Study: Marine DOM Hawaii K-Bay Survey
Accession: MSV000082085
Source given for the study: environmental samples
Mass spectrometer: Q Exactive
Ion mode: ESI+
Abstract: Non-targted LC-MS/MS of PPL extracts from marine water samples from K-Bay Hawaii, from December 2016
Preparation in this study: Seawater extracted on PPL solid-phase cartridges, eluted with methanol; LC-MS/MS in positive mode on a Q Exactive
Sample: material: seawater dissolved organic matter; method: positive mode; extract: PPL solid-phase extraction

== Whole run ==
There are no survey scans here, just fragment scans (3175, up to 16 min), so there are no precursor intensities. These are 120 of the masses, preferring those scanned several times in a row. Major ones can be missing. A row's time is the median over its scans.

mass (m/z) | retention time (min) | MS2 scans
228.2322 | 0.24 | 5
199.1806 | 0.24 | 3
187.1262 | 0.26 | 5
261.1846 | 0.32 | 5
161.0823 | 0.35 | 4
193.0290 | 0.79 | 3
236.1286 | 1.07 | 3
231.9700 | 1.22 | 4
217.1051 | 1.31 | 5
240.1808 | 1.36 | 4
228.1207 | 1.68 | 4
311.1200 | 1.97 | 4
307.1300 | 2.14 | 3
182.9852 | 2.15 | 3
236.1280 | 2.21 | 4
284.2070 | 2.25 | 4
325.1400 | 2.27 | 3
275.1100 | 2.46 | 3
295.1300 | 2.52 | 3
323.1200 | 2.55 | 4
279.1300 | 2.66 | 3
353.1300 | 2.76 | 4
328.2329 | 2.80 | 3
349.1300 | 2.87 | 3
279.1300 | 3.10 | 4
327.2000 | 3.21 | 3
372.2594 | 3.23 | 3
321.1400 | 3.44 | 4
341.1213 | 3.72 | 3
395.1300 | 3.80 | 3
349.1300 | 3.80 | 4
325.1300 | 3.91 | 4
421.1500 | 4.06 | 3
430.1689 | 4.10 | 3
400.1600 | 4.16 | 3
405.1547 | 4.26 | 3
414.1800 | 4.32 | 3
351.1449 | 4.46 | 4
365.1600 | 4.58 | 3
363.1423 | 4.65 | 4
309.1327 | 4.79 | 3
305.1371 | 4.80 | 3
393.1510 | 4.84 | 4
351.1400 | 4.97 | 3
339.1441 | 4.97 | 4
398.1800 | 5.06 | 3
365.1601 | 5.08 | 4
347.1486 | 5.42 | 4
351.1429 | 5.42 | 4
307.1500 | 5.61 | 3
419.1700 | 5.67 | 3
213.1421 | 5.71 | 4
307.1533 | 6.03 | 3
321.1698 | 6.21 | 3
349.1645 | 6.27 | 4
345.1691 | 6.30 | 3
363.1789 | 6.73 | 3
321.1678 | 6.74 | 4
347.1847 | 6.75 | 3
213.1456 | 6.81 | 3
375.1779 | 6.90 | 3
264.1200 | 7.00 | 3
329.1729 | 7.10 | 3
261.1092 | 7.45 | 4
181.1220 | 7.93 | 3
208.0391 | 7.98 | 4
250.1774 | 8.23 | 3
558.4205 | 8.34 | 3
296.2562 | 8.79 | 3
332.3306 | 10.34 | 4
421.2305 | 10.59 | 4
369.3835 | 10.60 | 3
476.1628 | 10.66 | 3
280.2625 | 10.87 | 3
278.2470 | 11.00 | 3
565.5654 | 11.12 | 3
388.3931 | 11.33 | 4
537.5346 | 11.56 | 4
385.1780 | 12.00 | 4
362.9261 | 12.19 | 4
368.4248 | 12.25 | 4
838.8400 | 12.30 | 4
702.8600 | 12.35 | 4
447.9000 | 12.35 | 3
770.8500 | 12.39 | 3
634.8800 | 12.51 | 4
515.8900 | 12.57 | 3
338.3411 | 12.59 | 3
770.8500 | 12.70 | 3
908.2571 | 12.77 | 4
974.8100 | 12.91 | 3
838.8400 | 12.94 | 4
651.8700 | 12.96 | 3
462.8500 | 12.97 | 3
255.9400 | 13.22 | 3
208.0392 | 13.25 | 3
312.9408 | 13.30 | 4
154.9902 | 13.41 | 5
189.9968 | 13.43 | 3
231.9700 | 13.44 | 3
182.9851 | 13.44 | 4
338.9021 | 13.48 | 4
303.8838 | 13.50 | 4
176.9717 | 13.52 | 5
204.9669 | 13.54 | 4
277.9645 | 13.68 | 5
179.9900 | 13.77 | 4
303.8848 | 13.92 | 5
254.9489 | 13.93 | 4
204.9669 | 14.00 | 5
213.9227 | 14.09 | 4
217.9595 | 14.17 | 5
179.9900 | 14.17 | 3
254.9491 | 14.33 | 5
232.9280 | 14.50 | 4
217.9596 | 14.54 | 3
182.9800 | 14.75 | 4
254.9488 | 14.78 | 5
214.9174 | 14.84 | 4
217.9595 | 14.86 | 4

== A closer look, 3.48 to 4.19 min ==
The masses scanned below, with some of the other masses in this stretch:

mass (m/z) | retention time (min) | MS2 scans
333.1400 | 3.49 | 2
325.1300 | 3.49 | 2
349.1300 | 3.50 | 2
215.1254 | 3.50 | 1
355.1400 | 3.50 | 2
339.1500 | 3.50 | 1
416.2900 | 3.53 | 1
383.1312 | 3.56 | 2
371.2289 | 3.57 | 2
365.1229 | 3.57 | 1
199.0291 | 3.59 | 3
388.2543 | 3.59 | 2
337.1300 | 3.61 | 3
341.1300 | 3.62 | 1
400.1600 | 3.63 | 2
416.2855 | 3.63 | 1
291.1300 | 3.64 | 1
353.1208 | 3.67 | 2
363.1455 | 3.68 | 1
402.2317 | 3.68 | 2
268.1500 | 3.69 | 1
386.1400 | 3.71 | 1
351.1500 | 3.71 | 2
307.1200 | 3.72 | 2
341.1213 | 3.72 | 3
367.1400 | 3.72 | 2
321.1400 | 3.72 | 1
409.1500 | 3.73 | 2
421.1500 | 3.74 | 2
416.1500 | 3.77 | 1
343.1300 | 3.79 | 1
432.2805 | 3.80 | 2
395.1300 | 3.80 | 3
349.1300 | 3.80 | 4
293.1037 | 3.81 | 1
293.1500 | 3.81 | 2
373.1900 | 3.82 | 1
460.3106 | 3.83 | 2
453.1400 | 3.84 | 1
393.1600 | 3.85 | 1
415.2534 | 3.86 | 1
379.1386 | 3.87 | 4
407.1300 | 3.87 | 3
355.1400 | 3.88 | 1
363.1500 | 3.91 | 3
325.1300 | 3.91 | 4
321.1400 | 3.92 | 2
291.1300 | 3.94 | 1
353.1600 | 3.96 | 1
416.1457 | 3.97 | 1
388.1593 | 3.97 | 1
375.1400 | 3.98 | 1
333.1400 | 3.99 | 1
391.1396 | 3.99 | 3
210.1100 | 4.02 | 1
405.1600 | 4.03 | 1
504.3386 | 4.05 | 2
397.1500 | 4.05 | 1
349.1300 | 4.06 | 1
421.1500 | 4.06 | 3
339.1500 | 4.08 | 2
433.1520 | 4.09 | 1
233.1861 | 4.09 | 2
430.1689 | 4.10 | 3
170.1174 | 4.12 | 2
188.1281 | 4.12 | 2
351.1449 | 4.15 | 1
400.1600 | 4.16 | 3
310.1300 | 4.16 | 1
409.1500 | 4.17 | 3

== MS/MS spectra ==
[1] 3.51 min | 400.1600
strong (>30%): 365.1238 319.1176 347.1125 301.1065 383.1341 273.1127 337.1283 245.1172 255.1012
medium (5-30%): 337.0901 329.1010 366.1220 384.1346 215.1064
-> C18H26NO9+; most likely C18H22O9 as [M+NH4]+. No structure assigned. Estimated probability 0.96.
Peak formulas, by exact mass:
m/z 215.1064 C14H15O2+
m/z 245.1172 C15H17O3+
m/z 255.1012 C16H15O3+
m/z 273.1127 C16H17O4+
m/z 301.1065 C17H17O5+
m/z 319.1176 C17H19O6+
m/z 329.1010 C18H17O6+
m/z 337.0901 C16H17O8+
m/z 337.1283 C17H21O7+
m/z 347.1125 C18H19O7+
m/z 365.1238 C18H21O8+
m/z 383.1341 C18H23O9+

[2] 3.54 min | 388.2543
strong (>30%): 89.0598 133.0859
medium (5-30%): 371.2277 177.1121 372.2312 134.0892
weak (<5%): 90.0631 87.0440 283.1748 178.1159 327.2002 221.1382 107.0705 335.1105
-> [M+NH4]+ of C16H34O9, probably Octaethylene glycol, OCCOCCOCCOCCOCCOCCOCCOCCO. Estimated probability 0.90.
Peak formulas, by exact mass:
m/z 87.0440 C4H7O2+
m/z 89.0598 C4H9O2+
m/z 133.0859 C6H13O3+
m/z 177.1121 C8H17O4+
m/z 371.2277 C16H35O9+
Chance of each structure for C16H34O9 [M+NH4]+:
Octaethylene glycol, OCCOCCOCCOCCOCCOCCOCCOCCO, p=90%
none of these, p=10%

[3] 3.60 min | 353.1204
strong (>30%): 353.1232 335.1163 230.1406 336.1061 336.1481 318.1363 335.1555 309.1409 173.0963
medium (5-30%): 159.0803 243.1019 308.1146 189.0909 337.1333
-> Best ion formula, uncertain: C17H21O8+. A better scan would help confirm this.

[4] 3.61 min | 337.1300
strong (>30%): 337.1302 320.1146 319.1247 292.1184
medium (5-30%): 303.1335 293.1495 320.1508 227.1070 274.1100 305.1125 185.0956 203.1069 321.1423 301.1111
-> Not annotated.

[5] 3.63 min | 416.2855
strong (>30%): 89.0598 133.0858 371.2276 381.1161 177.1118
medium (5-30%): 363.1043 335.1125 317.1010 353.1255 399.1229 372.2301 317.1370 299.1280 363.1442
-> C18H42NO9+; most likely C18H38O9 as [M+NH4]+. No structure assigned. Estimated probability 0.93. Likely class: Organooxygen compounds.
Peak formulas, by exact mass:
m/z 89.0598 C4H9O2+
m/z 133.0858 C6H13O3+
m/z 177.1118 C8H17O4+
m/z 371.2276 C16H35O9+

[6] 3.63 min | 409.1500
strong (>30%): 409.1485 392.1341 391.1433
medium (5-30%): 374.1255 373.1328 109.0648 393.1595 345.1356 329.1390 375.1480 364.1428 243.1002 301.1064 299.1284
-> Best ion formula, uncertain: C20H25O9+. Estimated probability 0.79. Likely class: Prenol lipids.
Peak formulas, by exact mass:
m/z 109.0648 C7H9O+
m/z 243.1002 C15H15O3+
m/z 299.1284 C18H19O4+
m/z 301.1064 C17H17O5+
m/z 329.1390 C19H21O5+
m/z 409.1485 C20H25O9+ precursor

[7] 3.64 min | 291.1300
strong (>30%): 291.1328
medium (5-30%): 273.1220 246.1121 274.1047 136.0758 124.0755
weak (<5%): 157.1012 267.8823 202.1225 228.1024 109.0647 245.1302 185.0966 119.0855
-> Losses from the precursor: NH3 to 274.1047. Low-mass fragments fit 119.0855 C9H11+.

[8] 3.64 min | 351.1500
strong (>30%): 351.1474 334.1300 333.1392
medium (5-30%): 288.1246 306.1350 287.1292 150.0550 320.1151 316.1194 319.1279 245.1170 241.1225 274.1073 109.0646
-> Losses from the precursor: H2O to 333.1392.

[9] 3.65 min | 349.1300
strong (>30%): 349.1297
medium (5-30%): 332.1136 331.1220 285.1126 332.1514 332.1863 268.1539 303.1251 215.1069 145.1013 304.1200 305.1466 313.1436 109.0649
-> Best ion formula, uncertain: C18H21O7+. A better scan would help confirm this.

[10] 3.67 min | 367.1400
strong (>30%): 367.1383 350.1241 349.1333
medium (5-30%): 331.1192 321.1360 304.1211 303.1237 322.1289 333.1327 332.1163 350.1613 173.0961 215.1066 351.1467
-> Likely calcium adduct ion: CaC15H28O6Na+. Estimated probability 0.61.

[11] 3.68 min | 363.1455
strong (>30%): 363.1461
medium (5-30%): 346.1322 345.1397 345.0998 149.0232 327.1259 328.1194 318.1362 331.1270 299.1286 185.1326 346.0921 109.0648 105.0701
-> Best ion formula, uncertain: C19H23O7+. The call may need more than this one scan.

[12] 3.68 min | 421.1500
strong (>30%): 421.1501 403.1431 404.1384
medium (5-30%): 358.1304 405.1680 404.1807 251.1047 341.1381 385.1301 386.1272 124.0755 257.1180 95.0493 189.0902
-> Best ion formula, uncertain: C21H25O9+. A better scan would help confirm this.

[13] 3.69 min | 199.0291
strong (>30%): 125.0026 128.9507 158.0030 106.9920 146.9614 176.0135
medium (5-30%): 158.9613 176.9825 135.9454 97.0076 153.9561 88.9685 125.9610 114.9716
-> Likely inorganic or metal-containing ion. A better scan would help confirm this. Estimated probability 0.78.

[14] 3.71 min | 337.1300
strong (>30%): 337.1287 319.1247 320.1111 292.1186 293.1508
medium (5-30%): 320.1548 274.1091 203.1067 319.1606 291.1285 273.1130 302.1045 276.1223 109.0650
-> No annotation.

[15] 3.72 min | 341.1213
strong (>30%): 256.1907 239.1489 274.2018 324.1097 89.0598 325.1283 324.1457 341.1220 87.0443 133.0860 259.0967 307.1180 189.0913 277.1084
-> Best ion formula, uncertain: C16H21O8+. The call may need more than this one scan. Estimated probability 0.53.
Peak formulas, by exact mass:
m/z 87.0443 C4H7O2+
m/z 89.0598 C4H9O2+
m/z 133.0860 C6H13O3+
m/z 189.0913 C12H13O2+
m/z 259.0967 C15H15O4+
m/z 277.1084 C15H17O5+
m/z 341.1220 C16H21O8+ precursor

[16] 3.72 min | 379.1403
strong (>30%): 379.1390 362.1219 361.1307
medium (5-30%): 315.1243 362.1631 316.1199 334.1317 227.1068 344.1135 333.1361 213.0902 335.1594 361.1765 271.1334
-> Best ion formula, uncertain: C19H23O8+. A better scan would help confirm this. Estimated probability 0.79.
Peak formulas, by exact mass:
m/z 213.0902 C14H13O2+
m/z 227.1068 C15H15O2+
m/z 271.1334 C17H19O3+
m/z 315.1243 C18H19O5+
m/z 379.1390 C19H23O8+ precursor

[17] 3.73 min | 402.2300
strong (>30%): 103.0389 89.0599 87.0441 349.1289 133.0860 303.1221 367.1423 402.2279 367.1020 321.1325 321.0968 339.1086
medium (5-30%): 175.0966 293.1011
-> Low-mass fragments fit 103.0389 C4H7O3+, 89.0599 C4H9O2+, 87.0441 C4H7O2+. Possible markers: 89.0599 (polyethylene glycol unit).

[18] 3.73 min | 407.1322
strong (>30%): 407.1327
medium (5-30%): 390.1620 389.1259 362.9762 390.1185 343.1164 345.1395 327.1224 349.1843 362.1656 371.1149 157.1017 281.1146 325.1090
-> Best ion formula, uncertain: C20H23O9+.

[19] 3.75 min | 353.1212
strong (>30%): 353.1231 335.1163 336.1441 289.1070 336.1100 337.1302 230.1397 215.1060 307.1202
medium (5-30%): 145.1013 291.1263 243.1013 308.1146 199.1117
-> Best ion formula, uncertain: C17H21O8+. A better scan would help confirm this. Estimated probability 0.79.
Peak formulas, by exact mass:
m/z 145.1013 C11H13+
m/z 199.1117 C14H15O+
m/z 215.1060 C14H15O2+
m/z 243.1013 C15H15O3+
m/z 289.1070 C16H17O5+
m/z 353.1231 C17H21O8+ precursor

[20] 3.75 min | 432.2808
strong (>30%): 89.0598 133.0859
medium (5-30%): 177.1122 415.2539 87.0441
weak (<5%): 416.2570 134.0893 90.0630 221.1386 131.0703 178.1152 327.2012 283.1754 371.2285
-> [M+NH4]+ of C18H38O10, probably Nonaethylene glycol, OCCOCCOCCOCCOCCOCCOCCOCCOCCO. Estimated probability 0.88. Likely class: Organooxygen compounds.
Peak formulas, by exact mass:
m/z 87.0441 C4H7O2+
m/z 89.0598 C4H9O2+
m/z 133.0859 C6H13O3+
m/z 177.1122 C8H17O4+
m/z 415.2539 C18H39O10+
Chance of each structure for C18H38O10 [M+NH4]+:
Nonaethylene glycol, OCCOCCOCCOCCOCCOCCOCCOCCOCCO, p=88%
none of these, p=12%

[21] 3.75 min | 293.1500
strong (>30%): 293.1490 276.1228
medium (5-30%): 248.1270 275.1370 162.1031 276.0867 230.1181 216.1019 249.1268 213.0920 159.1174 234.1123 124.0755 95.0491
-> Best ion formula, uncertain: C15H21N2O4+. Estimated probability 0.62.
Peak formulas, by exact mass:
m/z 95.0491 C6H7O+
m/z 124.0755 C7H10NO+
m/z 159.1174 C12H15+
m/z 162.1031 C11H14O+•
m/z 213.0920 C14H13O2+
m/z 216.1019 C13H14NO2+
m/z 230.1181 C14H16NO2+
m/z 234.1123 C13H16NO3+
m/z 248.1270 C14H18NO3+
m/z 276.1228 C15H18NO4+
m/z 293.1490 C15H21N2O4+ precursor
Chance of each structure for C15H20N2O4 [M+H]+:
Bripiodionen, CC(C)C1OC(=C2C(=O)C(CC(N)=O)N=C2O)C=CC1C, p=33%
Fusarochromanone, CC1(C)CC(=O)c2c(ccc(C(=O)CC(N)CO)c2N)O1, p=6%
none of these, p=61%

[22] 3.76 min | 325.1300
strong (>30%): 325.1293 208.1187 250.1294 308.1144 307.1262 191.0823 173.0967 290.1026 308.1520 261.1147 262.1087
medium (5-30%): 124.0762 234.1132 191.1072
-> Best ion formula, uncertain: C16H21O7+. Some main peaks are unassigned, so the spectrum may be mixed.

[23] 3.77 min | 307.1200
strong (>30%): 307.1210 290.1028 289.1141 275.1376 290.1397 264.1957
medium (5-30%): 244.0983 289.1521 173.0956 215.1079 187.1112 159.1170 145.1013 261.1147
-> Losses from the precursor: CH2O2 to 261.1147. Low-mass fragments fit 159.1170 C12H15+, 145.1013 C11H13+.

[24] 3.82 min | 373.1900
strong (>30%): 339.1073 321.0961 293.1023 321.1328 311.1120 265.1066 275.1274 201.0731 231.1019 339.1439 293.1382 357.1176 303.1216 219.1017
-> No confident match or formula.

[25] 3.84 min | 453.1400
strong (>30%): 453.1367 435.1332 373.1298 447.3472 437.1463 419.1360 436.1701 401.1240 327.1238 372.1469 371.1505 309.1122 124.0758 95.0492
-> Unassigned.

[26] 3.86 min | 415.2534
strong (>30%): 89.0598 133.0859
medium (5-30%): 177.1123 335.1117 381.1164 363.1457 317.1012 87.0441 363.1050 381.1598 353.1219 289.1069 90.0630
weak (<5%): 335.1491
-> Elutes with scan 20, and together they fit one molecule, C18H38O10, as [M+NH4]+ there and [M+H]+ here. [M+H]+ of C18H38O10, probably Nonaethylene glycol, OCCOCCOCCOCCOCCOCCOCCOCCOCCO. A better scan would help confirm this. Estimated probability 0.86.
Peak formulas, by exact mass:
m/z 87.0441 C4H7O2+
m/z 89.0598 C4H9O2+
m/z 133.0859 C6H13O3+
m/z 177.1123 C8H17O4+
Chance of each structure for C18H38O10 [M+H]+:
Nonaethylene glycol, OCCOCCOCCOCCOCCOCCOCCOCCOCCO, p=86%
none of these, p=14%

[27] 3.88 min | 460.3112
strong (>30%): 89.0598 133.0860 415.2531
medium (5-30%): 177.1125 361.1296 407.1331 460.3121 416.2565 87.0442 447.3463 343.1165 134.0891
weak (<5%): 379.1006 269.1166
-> C20H46NO10+; most likely C20H42O10 as [M+NH4]+. No structure assigned. Estimated probability 0.92. Likely class: Organooxygen compounds.
Peak formulas, by exact mass:
m/z 87.0442 C4H7O2+
m/z 89.0598 C4H9O2+
m/z 133.0860 C6H13O3+
m/z 177.1125 C8H17O4+
m/z 415.2531 C18H39O10+
m/z 460.3121 C20H46NO10+ precursor

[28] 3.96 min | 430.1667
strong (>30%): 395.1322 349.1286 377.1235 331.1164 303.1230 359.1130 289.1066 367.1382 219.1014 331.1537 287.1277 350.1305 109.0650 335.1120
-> C19H28NO10+; most likely C19H24O10 as [M+NH4]+. No structure assigned. Estimated probability 0.91.
Peak formulas, by exact mass:
m/z 109.0650 C7H9O+
m/z 219.1014 C13H15O3+
m/z 287.1277 C17H19O4+
m/z 289.1066 C16H17O5+
m/z 303.1230 C17H19O5+
m/z 331.1164 C18H19O6+
m/z 335.1120 C17H19O7+
m/z 349.1286 C18H21O7+
m/z 359.1130 C19H19O7+
m/z 367.1382 C18H23O8+
m/z 377.1235 C19H21O8+
m/z 395.1322 C19H23O9+

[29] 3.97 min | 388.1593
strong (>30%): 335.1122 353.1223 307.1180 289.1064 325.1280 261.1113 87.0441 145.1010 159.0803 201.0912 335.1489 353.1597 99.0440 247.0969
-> C17H26NO9+; most likely C17H22O9 as [M+NH4]+. No structure assigned. Estimated probability 0.93.
Peak formulas, by exact mass:
m/z 87.0441 C4H7O2+
m/z 99.0440 C5H7O2+
m/z 145.1010 C11H13+
m/z 159.0803 C11H11O+
m/z 201.0912 C13H13O2+
m/z 247.0969 C14H15O4+
m/z 261.1113 C15H17O4+
m/z 289.1064 C16H17O5+
m/z 307.1180 C16H19O6+
m/z 325.1280 C16H21O7+
m/z 335.1122 C17H19O7+
m/z 353.1223 C17H21O8+

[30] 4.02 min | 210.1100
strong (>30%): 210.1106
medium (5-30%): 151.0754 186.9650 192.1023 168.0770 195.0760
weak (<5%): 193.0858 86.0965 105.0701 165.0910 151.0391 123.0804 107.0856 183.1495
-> Ion formula C9H17NNaO3+; adduct and structure open. This ion alone may not settle the call. Estimated probability 0.98.
Peak formulas, by exact mass:
m/z 86.0965 C5H12N+
m/z 105.0701 C8H9+
m/z 107.0856 C8H11+
m/z 123.0804 C8H11O+
m/z 151.0754 C9H11O2+
m/z 210.1106 C9H17NNaO3+ precursor

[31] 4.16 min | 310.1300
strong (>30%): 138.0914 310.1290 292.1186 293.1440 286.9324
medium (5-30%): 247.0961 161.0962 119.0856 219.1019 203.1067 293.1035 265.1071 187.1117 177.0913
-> Losses from the precursor: NH3 to 293.1035, H2O to 292.1186. Low-mass fragments fit 119.0856 C9H11+.

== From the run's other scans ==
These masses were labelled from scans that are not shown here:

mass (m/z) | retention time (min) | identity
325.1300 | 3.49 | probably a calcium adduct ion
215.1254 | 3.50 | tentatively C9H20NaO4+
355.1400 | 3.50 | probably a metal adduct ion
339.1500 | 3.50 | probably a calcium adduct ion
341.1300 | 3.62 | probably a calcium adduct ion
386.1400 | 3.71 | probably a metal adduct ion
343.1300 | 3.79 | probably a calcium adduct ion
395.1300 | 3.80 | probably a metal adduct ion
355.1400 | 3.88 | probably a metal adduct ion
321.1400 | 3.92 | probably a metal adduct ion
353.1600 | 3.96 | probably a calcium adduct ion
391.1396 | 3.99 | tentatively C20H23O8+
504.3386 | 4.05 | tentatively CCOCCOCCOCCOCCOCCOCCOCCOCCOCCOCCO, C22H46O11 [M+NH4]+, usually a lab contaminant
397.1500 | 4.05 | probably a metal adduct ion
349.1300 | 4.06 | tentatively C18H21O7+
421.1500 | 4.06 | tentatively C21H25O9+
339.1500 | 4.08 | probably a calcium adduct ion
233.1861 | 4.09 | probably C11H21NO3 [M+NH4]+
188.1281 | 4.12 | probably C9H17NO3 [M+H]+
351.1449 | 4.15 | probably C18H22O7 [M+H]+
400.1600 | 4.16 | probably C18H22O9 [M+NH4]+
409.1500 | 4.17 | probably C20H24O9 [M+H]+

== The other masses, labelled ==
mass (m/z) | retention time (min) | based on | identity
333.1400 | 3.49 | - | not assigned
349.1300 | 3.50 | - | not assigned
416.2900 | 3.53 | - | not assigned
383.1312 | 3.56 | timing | probably [M+H]+ of the molecule that gives 400.1600 (C18H22O9)
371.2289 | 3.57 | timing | probably [M+H]+ of the molecule that gives 388.2543 (likely Octaethylene glycol), usually a lab contaminant
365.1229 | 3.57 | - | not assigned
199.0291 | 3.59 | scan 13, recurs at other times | probably an inorganic or metal-containing ion (perhaps background, or a peak's tail)
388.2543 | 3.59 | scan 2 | likely Octaethylene glycol, C16H34O9 [M+NH4]+, usually a lab contaminant
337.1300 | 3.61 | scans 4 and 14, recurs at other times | not assigned (perhaps background, or a peak's tail)
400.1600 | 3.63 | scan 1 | probably C18H22O9 [M+NH4]+
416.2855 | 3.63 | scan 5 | probably C18H38O9 [M+NH4]+, in a PEG-type series, so probably a contaminant
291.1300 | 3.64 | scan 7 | not assigned
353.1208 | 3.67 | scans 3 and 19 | tentatively C17H21O8+
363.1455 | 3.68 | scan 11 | tentatively C19H23O7+
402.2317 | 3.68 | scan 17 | not assigned
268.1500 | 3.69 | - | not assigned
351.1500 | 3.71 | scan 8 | not assigned
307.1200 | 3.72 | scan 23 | not assigned
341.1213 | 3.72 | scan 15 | tentatively C16H21O8+
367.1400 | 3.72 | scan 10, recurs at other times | probably a calcium adduct ion (perhaps background, or a peak's tail)
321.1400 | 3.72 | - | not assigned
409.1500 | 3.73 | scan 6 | tentatively C20H25O9+
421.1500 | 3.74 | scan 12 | tentatively C21H25O9+
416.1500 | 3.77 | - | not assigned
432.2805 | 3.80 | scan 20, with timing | probably [M+NH4]+ of the molecule that gives 415.2534 (likely Nonaethylene glycol), usually a lab contaminant
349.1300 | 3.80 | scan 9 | tentatively C18H21O7+
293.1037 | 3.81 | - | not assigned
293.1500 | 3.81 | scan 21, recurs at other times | tentatively C15H21N2O4+ (perhaps background, or a peak's tail)
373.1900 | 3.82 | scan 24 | not assigned
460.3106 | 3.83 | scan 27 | probably C20H42O10 [M+NH4]+, in a PEG-type series, so probably a contaminant
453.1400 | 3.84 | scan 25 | not assigned
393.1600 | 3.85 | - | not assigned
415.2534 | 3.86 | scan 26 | likely Nonaethylene glycol, C18H38O10 [M+H]+, usually a lab contaminant
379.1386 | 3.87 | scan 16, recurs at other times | tentatively C19H23O8+ (perhaps background, or a peak's tail)
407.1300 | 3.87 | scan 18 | tentatively C20H23O9+
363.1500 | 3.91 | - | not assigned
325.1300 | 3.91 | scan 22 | tentatively C16H21O7+ (the spectrum may be mixed)
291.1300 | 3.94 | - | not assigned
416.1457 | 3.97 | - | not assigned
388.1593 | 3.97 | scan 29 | probably C17H22O9 [M+NH4]+
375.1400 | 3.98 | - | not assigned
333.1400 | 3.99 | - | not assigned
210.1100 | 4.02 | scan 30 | probably C9H17NNaO3+
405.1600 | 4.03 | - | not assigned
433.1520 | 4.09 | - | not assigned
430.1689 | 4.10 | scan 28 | probably C19H24O10 [M+NH4]+
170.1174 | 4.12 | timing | probably [M+H-H2O]+ of the molecule that gives 188.1281 (C9H17NO3)
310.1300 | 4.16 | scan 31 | not assigned

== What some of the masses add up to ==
- At 3.59 min, 2 masses probably come from one molecule, likely Octaethylene glycol (C16H34O9), usually a lab contaminant: 388.2543 [M+NH4]+ and 371.2289 [M+H]+.
- At 3.63 min, 2 masses probably come from one molecule, C18H22O9: 400.1600 [M+NH4]+ and 383.1312 [M+H]+.
- At 3.86 min, 2 masses probably come from one molecule, likely Nonaethylene glycol (C18H38O10), usually a lab contaminant: 415.2534 [M+H]+ and 432.2805 [M+NH4]+.
- At 4.12 min, 2 masses probably come from one molecule, C9H17NO3: 188.1281 [M+H]+ and 170.1174 [M+H-H2O]+.